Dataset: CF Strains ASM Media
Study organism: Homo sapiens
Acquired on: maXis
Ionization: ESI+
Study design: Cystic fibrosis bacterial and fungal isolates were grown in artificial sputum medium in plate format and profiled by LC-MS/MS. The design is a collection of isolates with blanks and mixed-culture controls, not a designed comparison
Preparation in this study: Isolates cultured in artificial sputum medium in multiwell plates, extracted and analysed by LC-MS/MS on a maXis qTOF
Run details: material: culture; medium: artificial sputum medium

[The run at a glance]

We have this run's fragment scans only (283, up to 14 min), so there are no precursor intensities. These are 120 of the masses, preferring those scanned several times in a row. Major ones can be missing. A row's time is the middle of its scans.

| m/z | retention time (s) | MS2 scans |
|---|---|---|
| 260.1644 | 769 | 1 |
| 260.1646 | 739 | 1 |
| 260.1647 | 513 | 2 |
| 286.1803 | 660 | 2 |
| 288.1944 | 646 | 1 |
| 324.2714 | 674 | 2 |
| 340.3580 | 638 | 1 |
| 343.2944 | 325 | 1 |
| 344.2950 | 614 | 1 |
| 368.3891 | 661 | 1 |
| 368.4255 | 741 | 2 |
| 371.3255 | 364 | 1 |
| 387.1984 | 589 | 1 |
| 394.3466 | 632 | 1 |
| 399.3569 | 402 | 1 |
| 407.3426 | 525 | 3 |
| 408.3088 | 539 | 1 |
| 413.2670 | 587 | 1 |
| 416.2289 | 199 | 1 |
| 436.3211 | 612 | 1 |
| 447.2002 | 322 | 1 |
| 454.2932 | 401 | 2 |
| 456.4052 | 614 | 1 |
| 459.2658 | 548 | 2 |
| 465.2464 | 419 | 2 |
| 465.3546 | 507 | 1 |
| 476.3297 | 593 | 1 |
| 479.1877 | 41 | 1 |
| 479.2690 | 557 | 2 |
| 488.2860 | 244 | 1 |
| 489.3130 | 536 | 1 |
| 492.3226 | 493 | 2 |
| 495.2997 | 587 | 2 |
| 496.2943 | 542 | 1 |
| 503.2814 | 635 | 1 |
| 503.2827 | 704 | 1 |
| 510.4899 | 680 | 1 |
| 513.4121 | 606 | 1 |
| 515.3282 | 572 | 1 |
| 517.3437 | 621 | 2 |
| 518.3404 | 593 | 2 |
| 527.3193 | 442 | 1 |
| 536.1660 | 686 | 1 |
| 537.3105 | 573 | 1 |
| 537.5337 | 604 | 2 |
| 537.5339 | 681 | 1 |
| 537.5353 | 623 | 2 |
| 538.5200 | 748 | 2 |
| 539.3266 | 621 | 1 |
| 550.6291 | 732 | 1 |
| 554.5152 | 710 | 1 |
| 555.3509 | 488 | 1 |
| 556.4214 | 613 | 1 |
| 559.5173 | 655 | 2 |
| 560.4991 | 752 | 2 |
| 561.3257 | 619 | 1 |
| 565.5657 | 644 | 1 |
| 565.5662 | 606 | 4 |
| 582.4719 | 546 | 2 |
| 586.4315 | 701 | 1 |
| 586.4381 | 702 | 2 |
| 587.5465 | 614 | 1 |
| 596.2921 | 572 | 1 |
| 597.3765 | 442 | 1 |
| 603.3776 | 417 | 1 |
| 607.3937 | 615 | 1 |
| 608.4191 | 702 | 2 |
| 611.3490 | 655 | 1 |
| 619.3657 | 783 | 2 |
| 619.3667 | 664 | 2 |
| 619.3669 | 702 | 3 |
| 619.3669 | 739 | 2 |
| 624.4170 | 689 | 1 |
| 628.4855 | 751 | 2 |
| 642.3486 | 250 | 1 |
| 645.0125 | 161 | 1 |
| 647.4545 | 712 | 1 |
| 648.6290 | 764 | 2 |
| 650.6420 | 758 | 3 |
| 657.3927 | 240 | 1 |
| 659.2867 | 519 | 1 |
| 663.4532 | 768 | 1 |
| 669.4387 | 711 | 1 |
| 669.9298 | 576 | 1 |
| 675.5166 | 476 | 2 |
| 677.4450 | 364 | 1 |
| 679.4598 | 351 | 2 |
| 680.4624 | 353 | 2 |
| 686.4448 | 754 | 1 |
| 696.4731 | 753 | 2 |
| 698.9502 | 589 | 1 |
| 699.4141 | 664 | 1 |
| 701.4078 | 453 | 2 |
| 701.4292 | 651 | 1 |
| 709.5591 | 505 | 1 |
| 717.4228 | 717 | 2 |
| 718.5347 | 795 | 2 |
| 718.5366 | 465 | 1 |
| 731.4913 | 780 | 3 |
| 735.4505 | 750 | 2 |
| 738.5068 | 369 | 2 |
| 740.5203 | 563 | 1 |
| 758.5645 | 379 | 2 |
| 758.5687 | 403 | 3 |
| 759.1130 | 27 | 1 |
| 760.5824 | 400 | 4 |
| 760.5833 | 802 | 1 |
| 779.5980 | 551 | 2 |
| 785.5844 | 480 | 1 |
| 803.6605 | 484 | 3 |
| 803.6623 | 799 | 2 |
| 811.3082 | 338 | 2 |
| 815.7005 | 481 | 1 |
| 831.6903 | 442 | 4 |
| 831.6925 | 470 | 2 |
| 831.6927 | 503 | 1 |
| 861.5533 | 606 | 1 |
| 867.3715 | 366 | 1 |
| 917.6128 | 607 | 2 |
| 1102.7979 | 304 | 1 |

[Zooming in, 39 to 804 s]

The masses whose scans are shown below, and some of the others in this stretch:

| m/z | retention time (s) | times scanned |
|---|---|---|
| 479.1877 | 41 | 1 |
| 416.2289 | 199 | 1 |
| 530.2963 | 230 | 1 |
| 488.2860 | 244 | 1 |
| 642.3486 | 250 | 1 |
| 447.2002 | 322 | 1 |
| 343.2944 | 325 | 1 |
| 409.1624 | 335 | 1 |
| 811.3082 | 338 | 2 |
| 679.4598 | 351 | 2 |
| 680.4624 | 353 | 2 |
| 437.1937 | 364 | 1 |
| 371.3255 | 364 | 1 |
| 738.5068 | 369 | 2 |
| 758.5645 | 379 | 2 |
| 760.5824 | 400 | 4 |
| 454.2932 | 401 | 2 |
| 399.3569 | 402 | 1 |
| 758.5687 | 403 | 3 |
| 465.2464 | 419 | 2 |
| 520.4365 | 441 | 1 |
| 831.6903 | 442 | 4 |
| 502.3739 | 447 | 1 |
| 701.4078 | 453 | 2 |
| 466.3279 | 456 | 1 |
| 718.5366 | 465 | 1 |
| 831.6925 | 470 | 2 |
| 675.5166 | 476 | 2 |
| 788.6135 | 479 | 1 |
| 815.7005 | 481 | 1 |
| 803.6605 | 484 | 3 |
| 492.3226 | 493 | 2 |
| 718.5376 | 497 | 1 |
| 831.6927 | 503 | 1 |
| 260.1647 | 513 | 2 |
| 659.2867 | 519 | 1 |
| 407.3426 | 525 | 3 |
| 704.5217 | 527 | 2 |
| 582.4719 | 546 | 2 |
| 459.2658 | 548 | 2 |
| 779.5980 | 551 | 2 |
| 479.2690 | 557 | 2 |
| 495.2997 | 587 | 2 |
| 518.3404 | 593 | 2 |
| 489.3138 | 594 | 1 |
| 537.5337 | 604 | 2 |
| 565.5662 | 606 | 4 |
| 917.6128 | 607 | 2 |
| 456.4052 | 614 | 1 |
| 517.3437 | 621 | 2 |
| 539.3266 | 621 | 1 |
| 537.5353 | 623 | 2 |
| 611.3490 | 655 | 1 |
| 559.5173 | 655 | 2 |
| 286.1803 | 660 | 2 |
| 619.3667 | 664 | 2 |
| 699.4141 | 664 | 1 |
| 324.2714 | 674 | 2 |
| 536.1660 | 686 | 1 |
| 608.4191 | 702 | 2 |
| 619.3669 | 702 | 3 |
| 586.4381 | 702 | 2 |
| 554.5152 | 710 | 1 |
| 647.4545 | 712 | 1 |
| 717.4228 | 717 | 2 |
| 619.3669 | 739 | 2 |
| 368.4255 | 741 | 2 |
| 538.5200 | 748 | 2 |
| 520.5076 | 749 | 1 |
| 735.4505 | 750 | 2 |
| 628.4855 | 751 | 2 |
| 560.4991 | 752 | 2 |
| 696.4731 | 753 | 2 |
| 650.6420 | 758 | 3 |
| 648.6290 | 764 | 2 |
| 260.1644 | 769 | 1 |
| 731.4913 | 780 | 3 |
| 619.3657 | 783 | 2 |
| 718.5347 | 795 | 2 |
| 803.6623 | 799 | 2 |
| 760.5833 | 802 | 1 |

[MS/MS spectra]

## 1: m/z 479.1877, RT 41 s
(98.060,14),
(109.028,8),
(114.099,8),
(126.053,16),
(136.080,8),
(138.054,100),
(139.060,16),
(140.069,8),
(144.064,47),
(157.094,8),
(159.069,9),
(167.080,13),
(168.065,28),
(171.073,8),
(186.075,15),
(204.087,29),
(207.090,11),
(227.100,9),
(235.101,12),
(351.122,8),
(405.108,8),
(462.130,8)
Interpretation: The ion is C19H31N2O12+. Confidence 0.97.
Peak assignments:
  m/z 351.122 C9H23N2O12+ (loss of C10H8)
  m/z 207.090 C14H11N2+
  m/z 204.087 C8H14NO5+
  m/z 186.075 C8H12NO4+
  m/z 168.065 C8H10NO3+
  m/z 167.080 C8H11N2O2+
  m/z 144.064 C6H10NO3+
  m/z 138.054 C7H8NO2+
  m/z 109.028 C6H5O2+
  m/z 98.060 C5H8NO+

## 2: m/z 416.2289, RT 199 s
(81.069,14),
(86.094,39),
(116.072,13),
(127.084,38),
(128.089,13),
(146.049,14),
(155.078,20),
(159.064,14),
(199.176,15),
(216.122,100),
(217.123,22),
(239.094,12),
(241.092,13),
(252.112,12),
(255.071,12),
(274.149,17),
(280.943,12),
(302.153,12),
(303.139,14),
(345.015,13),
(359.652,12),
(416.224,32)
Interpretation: Small ions: 116.072 C5H10NO2+.

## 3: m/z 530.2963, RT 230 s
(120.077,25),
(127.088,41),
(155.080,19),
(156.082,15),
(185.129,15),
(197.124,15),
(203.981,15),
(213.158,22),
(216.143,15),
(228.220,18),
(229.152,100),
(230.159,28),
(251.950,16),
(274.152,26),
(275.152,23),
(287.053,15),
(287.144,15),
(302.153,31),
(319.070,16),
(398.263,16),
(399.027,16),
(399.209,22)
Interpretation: Best ion formula, uncertain: C27H40N5O6+. This scan alone may not settle the call. Confidence 0.76.
Structure candidates for C27H39N5O6 [M+H]+, most likely first:
  CCC(C)C(NC(=O)C1CCCN1C(=O)C(Cc1ccccc1)NC(=O)C1CCCN1C(=O)CN)C(=O)O, p=0.13
  CC(C)CC(NC(=O)C1CCCN1C(=O)C(Cc1ccccc1)NC(=O)C1CCCN1C(=O)CN)C(=O)O, p=0.08
  CC=C(NC(=O)C(C)N)C(=O)NC(Cc1ccccc1)C(=O)N1CCCC1C(=O)NC(CC(C)C)C(=O)O (in silico), p=0.03
  not listed, p=0.76
Peak assignments:
  m/z 399.209 C26H27N2O2+
  m/z 398.263 C20H36N3O5+ (loss of C7H4N2O)
  m/z 319.070 C13H11N4O6+
  m/z 287.144 C21H19O+
  m/z 197.124 C5H17N4O4+
  m/z 185.129 C9H17N2O2+
  m/z 127.088 C6H11N2O+
  m/z 120.077 C3H10N3O2+

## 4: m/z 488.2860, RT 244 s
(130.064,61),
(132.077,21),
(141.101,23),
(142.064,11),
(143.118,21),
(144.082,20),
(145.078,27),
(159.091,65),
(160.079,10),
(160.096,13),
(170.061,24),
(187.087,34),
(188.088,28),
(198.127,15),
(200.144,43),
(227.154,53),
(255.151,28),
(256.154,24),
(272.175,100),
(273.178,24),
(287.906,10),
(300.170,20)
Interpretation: C25H38N5O5+; most likely C25H37N5O5 as [M+H]+. No structure assigned. Confidence 0.94.
Structure candidates for C25H37N5O5 [M+H]+, most likely first:
  CC(C)CC(NC(=O)C(N)Cc1c[nH]c2ccccc12)C(=O)NC(CC(C)C)C(=O)NCC(=O)O (in silico), p=0.06
  CCC(C)C(NC(=O)C(N)Cc1c[nH]c2ccccc12)C(=O)NC(CC(C)C)C(=O)NCC(=O)O (in silico), p=0.05
  not listed, p=0.89
Peak assignments:
  m/z 300.170 C17H22N3O2+ (loss of C8H16N2O3)
  m/z 272.175 C16H22N3O+
  m/z 255.151 C16H19N2O+
  m/z 227.154 C15H19N2+
  m/z 200.144 C14H18N+
  m/z 198.127 C14H16N+
  m/z 187.087 C11H11N2O+
  m/z 170.061 C11H8NO+
  m/z 159.091 C10H11N2+
  m/z 144.082 C10H10N+
  m/z 143.118 C7H15N2O+
  m/z 142.064 C10H8N+
  m/z 132.077 C4H10N3O2+

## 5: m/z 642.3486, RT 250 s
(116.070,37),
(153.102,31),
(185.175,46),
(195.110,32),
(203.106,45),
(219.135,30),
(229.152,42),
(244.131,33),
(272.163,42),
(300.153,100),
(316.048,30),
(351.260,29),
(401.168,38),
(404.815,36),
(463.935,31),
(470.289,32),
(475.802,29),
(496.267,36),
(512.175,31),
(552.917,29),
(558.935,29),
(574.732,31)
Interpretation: Small ions: 116.070 C5H10NO2+.

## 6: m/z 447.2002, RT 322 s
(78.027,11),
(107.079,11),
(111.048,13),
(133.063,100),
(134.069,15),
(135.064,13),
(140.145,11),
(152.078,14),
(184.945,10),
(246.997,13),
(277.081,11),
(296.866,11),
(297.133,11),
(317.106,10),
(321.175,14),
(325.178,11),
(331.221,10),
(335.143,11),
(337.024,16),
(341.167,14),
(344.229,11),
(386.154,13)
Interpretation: Best ion formula, uncertain: C22H32NaO8+. This scan alone may not settle the call. Some main peaks are unassigned, so the spectrum may be mixed.

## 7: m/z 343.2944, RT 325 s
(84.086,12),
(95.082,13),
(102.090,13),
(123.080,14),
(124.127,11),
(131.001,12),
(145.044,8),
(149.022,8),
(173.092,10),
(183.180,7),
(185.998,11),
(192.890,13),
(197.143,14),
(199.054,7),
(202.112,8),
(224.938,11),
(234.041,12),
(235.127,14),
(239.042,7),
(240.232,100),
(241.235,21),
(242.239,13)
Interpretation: Best ion formula, uncertain: C19H39N2O3+. Some main peaks are unassigned, so the spectrum may be mixed.

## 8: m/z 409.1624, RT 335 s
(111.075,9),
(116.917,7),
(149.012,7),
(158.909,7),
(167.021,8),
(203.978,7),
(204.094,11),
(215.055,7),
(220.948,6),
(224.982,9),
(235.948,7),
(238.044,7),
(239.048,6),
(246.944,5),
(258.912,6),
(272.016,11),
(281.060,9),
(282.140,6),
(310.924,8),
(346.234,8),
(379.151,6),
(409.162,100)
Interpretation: Best ion formula, uncertain: C22H26NaO6+. This scan alone may not settle the call.

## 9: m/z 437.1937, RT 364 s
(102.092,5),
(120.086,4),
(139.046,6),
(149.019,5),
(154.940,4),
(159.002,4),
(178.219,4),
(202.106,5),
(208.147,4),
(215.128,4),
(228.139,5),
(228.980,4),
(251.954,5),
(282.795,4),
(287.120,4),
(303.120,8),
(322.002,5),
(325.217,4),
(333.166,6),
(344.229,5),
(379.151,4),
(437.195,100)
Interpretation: Best ion formula, uncertain: C24H30NaO6+. This scan alone may not settle the call.

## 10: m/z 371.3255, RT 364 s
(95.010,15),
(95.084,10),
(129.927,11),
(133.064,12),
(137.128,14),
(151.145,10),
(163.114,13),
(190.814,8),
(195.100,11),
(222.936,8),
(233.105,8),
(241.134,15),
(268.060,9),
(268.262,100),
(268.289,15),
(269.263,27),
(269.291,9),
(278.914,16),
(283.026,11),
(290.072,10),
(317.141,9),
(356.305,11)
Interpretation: Best ion formula, uncertain: C21H43N2O3+. Some main peaks are unassigned, so the spectrum may be mixed.

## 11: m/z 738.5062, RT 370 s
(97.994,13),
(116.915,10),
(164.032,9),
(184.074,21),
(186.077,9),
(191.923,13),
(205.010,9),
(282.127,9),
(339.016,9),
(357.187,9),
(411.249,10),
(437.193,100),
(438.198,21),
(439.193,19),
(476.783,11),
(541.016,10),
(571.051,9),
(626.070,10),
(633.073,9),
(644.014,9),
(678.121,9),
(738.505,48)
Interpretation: Best ion formula, uncertain: C41H73NO8P+.
Peak assignments:
  m/z 738.505 C41H73NO8P+ precursor
  m/z 411.249 C19H40O7P+
  m/z 357.187 C25H25O2+
  m/z 205.010 C3H10O8P+
  m/z 186.077 C8H12NO4+
  m/z 184.074 C5H15NO4P+

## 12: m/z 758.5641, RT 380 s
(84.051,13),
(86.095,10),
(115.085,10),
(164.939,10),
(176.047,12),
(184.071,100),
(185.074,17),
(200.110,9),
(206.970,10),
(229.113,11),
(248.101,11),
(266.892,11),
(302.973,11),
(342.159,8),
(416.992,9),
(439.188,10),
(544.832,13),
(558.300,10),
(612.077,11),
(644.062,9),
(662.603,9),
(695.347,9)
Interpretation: The ion is C42H81NO8P+. This scan alone may not settle the call.

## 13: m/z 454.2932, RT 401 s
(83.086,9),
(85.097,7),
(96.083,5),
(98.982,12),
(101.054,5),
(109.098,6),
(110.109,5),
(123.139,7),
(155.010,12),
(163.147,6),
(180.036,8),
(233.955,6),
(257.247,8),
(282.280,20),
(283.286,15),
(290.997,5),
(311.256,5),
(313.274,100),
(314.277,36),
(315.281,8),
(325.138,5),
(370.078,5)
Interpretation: LPE 16:0, C21H44NO7P, [M+H]+; lysophosphatidylethanolamine by its class-specific fragments.
Peak assignments:
  m/z 313.274 C19H37O3+ (loss of C2H8NO4P)
  m/z 311.256 C19H35O3+
  m/z 282.280 C18H36NO+ (loss of C3H9O6P)
  m/z 257.247 C16H33O2+ (loss of C5H12NO5P)
  m/z 155.010 C3H8O5P+
  m/z 83.086 C6H11+

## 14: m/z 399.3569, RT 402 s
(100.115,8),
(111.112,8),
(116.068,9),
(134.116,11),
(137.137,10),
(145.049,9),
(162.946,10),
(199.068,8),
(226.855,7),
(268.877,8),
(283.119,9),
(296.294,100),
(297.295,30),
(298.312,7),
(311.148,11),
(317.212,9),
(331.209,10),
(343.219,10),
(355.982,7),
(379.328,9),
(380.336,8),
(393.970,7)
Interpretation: Best ion formula, uncertain: C23H47N2O3+. Confidence 0.65.
Structure candidates for C23H46N2O3 [M+H]+, most likely first:
  pendecamaine, CCCCCCCCCCCCCCCC(=O)NCCC[N+](C)(C)CC(=O)[O-], p=0.50
  not listed, p=0.50
Peak assignments:
  m/z 298.312 C19H40NO+ (loss of C4H7NO2)
  m/z 296.294 C19H38NO+ (loss of C4H9NO2)

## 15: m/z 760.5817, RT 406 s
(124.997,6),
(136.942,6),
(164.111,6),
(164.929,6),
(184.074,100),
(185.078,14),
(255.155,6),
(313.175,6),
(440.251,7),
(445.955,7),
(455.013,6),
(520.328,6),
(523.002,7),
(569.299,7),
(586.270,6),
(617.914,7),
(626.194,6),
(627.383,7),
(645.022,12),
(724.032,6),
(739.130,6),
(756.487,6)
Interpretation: phosphatidylcholine; PC 34:1; C42H82NO8P; [M+H]+.
Peak assignments:
  m/z 184.074 C5H15NO4P+

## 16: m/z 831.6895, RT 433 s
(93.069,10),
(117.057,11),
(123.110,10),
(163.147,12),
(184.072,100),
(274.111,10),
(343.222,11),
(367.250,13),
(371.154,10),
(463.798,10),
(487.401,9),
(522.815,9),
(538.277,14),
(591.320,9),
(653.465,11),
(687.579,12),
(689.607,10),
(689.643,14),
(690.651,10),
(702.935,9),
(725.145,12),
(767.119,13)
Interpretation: Best ion formula, uncertain: C47H96N2O7P+. This scan alone may not settle the call. Confidence 0.72.
Peak assignments:
  m/z 690.651 C41H89NO4P+ (loss of C6H7NO3)
  m/z 184.072 C5H15NO4P+
  m/z 93.069 C7H9+

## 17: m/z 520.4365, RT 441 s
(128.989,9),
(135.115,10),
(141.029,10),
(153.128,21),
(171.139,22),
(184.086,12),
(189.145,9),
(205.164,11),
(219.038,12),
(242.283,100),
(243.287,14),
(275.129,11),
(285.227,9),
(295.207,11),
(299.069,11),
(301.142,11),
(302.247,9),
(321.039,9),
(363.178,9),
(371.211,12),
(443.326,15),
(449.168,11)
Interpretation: Best ion formula, uncertain: C32H58NO4+. Confidence 0.58.
Peak assignments:
  m/z 302.247 C20H32NO+
  m/z 242.283 C16H36N+
  m/z 171.139 C10H19O2+
  m/z 153.128 C10H17O+

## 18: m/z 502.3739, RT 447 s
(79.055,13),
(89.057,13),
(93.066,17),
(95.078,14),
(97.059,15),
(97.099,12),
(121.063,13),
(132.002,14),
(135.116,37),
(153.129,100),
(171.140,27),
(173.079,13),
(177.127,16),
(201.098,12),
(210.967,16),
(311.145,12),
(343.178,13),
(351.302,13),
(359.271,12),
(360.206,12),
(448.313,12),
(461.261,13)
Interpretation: Best ion formula, uncertain: C27H52NO7+. Some main peaks are unassigned, so the spectrum may be mixed.

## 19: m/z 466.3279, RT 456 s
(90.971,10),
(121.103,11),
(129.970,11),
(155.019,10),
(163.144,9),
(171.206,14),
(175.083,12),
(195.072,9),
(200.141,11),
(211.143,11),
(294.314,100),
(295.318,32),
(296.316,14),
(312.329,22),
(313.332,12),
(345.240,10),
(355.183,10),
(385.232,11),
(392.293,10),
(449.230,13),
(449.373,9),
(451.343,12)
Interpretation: Best ion formula, uncertain: C23H49NO6P+. Confidence 0.81.
Peak assignments:
  m/z 392.293 C20H43NO4P+ (loss of C3H6O2)
  m/z 312.329 C20H42NO+ (loss of C3H7O5P)
  m/z 294.314 C20H40N+ (loss of C3H9O6P)
  m/z 129.970 C3HNO3P+
  m/z 121.103 C9H13+

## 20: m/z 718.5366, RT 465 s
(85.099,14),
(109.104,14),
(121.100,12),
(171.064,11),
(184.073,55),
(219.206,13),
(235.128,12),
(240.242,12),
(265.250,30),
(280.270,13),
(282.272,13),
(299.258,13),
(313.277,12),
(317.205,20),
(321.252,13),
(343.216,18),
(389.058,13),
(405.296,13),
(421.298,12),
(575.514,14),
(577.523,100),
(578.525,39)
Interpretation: The ion is C39H77NO8P+. Confidence 0.97.
Peak assignments:
  m/z 577.523 C37H69O4+ (loss of C2H8NO4P)
  m/z 575.514 C34H72O4P+ (loss of C5H5NO4)
  m/z 299.258 C18H35O3+
  m/z 184.073 C5H15NO4P+
  m/z 121.100 C9H13+

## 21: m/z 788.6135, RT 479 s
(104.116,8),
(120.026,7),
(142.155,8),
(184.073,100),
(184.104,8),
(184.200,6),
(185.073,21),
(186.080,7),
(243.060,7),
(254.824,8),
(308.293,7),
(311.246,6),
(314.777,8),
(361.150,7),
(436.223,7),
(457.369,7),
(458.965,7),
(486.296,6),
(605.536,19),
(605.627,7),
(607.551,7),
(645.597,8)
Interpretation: phosphatidylcholine; PC 36:1; C44H86NO8P; [M+H]+.
Peak assignments:
  m/z 645.597 C39H82O4P+ (loss of C5H5NO4)
  m/z 605.627 C41H81O2+ (loss of C3H6NO6P)
  m/z 308.293 C20H38NO+
  m/z 184.073 C5H15NO4P+

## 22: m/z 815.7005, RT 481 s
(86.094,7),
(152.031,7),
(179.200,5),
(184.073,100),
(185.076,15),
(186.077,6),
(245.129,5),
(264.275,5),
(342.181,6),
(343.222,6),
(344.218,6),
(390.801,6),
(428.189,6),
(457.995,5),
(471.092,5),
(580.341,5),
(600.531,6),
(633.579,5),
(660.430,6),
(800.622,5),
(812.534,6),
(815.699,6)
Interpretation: SM 42:1;O2, C47H95N2O6P, [M+H]+; sphingomyelin by its class-specific fragments.
Peak assignments:
  m/z 815.699 C47H96N2O6P+ precursor
  m/z 344.218 C14H35NO6P+
  m/z 342.181 C17H29NO4P+
  m/z 184.073 C5H15NO4P+

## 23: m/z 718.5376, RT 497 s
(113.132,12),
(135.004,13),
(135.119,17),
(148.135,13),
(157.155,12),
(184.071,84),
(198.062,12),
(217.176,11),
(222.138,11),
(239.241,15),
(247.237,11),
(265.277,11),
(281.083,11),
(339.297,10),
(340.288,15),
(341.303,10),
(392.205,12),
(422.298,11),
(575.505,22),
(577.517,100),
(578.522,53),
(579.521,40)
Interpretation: The ion is C39H77NO8P+. Confidence 1.00.
Peak assignments:
  m/z 577.517 C37H69O4+ (loss of C2H8NO4P)
  m/z 575.505 C37H67O4+
  m/z 341.303 C21H41O3+
  m/z 113.132 C8H17+

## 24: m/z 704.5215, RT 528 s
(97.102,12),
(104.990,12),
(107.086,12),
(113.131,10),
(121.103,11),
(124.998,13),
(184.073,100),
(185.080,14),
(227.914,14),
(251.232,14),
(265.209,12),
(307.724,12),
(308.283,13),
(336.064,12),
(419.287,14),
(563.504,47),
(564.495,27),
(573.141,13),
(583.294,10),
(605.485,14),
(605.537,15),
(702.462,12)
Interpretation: The ion is C38H75NO8P+. Confidence 0.98.
Peak assignments:
  m/z 563.504 C36H67O4+ (loss of C2H8NO4P)
  m/z 185.080 C9H13O4+
  m/z 184.073 C5H15NO4P+
  m/z 121.103 C9H13+
  m/z 107.086 C8H11+
  m/z 97.102 C7H13+

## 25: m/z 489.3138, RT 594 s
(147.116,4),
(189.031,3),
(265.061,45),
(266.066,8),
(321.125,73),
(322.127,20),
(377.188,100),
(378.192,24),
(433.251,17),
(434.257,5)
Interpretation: C29H46O4P+; most likely C29H45O4P as [M+H]+. No structure assigned. Confidence 0.95. Likely class: Organic phosphoric acids and derivatives.
Peak assignments:
  m/z 433.251 C25H38O4P+ (loss of C4H8)
  m/z 377.188 C21H30O4P+ (loss of C8H16)
  m/z 321.125 C17H22O4P+ (loss of C12H24)
  m/z 265.061 C13H14O4P+
  m/z 147.116 C11H15+

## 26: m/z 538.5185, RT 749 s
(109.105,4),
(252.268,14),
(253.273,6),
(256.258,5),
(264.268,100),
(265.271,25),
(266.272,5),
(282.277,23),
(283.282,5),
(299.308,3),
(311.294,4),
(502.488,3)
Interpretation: [M+H]+ of Cer 18:1;O2/16:0, C34H67NO3 (rule-based lipid annotation).
Peak assignments:
  m/z 311.294 C20H39O2+
  m/z 282.277 C18H36NO+
  m/z 264.268 C18H34N+
  m/z 252.268 C17H34N+

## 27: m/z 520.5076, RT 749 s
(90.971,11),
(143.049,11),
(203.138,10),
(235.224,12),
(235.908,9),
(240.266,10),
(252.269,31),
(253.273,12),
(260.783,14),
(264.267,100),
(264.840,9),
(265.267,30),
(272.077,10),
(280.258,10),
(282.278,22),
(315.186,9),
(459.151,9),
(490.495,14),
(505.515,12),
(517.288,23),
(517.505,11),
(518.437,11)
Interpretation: Appears at about the same time as scan 26, and together they fit one molecule, C34H67NO3, as [M+H]+ there and [M+H-H2O]+ here. Fragments are those of a ceramide. Mass fits Cer 18:1;O2/16:0, C34H67NO3, as [M+H-H2O]+.
Peak assignments:
  m/z 490.495 C33H64NO+ (loss of CH2O)
  m/z 282.278 C18H36NO+
  m/z 264.267 C18H34N+
  m/z 252.269 C17H34N+

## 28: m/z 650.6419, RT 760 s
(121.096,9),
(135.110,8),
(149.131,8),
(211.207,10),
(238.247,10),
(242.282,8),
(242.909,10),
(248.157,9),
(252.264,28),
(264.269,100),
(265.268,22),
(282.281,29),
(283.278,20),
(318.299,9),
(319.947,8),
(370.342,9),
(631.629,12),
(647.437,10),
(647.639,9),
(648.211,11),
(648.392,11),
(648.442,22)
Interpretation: [M+H]+ of Cer 18:1;O2/24:0, C42H83NO3 (rule-based lipid annotation). Double-bond positions are not determined.
Peak assignments:
  m/z 318.299 C18H40NO3+
  m/z 282.281 C18H36NO+
  m/z 264.269 C18H34N+
  m/z 211.207 C14H27O+

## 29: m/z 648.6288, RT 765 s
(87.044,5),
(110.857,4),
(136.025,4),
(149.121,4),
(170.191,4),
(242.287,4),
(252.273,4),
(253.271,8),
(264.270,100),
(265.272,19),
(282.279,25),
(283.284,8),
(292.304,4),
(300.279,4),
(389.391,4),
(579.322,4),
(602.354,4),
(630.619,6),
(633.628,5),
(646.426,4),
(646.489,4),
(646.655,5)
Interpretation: Lipid: Cer 18:1;O2/24:1 (C42H81NO3, [M+H]+).
Peak assignments:
  m/z 630.619 C42H80NO2+ (loss of H2O)
  m/z 282.279 C18H36NO+
  m/z 264.270 C18H34N+
  m/z 170.191 C11H24N+
  m/z 87.044 C4H7O2+

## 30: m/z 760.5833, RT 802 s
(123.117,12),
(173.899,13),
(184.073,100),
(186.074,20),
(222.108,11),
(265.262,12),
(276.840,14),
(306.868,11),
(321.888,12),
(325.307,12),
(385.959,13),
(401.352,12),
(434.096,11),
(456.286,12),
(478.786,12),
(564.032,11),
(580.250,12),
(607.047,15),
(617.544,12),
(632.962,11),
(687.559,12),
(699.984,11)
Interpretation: phosphatidylcholine; PC 34:1; C42H82NO8P; [M+H]+. Sum composition; the individual chains are not resolved.
Peak assignments:
  m/z 184.073 C5H15NO4P+
  m/z 123.117 C9H15+

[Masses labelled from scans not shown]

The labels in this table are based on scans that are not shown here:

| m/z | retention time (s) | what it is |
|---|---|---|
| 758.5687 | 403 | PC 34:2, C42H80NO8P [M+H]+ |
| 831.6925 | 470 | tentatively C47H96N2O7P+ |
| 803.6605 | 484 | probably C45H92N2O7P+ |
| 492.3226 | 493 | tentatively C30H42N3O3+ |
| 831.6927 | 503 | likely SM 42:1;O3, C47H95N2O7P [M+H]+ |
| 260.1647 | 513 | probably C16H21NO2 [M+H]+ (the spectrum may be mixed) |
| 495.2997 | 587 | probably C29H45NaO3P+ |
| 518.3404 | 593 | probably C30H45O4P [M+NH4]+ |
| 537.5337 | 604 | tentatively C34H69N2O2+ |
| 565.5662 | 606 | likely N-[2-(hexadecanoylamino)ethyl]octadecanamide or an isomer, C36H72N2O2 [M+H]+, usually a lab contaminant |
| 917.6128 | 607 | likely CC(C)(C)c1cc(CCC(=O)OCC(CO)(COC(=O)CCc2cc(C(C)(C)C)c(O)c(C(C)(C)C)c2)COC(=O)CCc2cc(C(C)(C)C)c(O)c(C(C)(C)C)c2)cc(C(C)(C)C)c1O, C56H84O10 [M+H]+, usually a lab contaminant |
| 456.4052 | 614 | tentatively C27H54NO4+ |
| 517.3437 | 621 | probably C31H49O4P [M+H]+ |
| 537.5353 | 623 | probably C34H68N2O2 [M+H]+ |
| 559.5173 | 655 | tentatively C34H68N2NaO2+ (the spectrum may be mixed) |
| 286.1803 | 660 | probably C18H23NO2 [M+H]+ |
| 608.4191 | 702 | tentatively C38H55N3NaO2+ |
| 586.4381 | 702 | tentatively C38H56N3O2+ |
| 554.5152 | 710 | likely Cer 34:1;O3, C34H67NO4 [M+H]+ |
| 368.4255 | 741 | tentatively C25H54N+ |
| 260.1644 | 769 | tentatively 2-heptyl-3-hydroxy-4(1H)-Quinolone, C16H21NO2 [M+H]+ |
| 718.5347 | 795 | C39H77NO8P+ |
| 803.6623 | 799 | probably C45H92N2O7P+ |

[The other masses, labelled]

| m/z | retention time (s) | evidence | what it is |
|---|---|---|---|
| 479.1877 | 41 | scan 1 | C19H31N2O12+ |
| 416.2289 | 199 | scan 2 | unknown |
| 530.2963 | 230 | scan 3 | tentatively C27H40N5O6+ |
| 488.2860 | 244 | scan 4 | probably C25H37N5O5 [M+H]+ |
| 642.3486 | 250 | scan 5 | unknown |
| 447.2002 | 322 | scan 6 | tentatively C22H32NaO8+ (the spectrum may be mixed) |
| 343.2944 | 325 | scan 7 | tentatively C19H39N2O3+ (the spectrum may be mixed) |
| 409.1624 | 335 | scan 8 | tentatively C22H26NaO6+ |
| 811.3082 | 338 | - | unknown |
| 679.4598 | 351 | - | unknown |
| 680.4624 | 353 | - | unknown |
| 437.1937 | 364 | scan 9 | tentatively C24H30NaO6+ |
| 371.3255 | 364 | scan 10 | tentatively C21H43N2O3+ (the spectrum may be mixed) |
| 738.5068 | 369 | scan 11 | tentatively C41H73NO8P+ |
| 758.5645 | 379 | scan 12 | probably C42H81NO8P+ |
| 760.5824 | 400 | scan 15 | PC 34:1, C42H82NO8P [M+H]+ |
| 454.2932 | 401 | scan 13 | LPE 16:0, C21H44NO7P [M+H]+ |
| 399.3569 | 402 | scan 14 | tentatively C23H47N2O3+ |
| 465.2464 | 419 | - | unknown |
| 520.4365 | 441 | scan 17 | tentatively C32H58NO4+ |
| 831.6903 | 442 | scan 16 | tentatively C47H96N2O7P+ |
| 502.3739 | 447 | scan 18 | tentatively C27H52NO7+ (the spectrum may be mixed) |
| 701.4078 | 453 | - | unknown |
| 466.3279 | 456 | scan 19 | tentatively C23H49NO6P+ |
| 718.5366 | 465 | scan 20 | C39H77NO8P+ |
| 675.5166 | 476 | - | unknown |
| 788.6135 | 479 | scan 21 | PC 36:1, C44H86NO8P [M+H]+ |
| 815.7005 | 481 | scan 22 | SM 42:1;O2, C47H95N2O6P [M+H]+ |
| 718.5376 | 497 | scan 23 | C39H77NO8P+ |
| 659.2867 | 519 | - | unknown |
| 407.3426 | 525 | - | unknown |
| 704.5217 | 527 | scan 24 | C38H75NO8P+ |
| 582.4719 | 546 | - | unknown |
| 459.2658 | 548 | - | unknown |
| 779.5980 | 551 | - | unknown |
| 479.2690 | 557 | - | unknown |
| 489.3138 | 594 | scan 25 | probably C29H45O4P [M+H]+ |
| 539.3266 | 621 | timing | probably [M+Na]+ of the molecule that gives 517.3437 (C31H49O4P) |
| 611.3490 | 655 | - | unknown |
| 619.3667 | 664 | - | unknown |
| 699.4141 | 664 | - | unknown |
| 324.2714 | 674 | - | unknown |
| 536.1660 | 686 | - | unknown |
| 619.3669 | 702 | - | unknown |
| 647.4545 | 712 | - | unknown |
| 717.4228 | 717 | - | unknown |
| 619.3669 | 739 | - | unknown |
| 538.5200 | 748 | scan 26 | Cer 18:1;O2/16:0, C34H67NO3 [M+H]+ |
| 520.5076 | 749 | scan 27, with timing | probably [M+H-H2O]+ of the molecule that gives 538.5200 (Cer 18:1;O2/16:0) |
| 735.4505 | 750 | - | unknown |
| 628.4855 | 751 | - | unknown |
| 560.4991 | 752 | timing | probably [M+Na]+ of the molecule that gives 538.5200 (Cer 18:1;O2/16:0) |
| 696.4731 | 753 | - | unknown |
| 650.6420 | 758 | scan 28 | Cer 18:1;O2/24:0, C42H83NO3 [M+H]+ |
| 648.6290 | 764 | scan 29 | Cer 18:1;O2/24:1, C42H81NO3 [M+H]+ |
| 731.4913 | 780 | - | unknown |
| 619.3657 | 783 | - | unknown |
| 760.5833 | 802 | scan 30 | PC 34:1, C42H82NO8P [M+H]+ |

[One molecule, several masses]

- At 621 s, 2 masses probably come from one molecule, C31H49O4P: 517.3437 [M+H]+ and 539.3266 [M+Na]+.
- At 748 s, 3 masses probably come from one molecule, Cer 18:1;O2/16:0 (C34H67NO3): 538.5200 [M+H]+, 560.4991 [M+Na]+ and 520.5076 [M+H-H2O]+.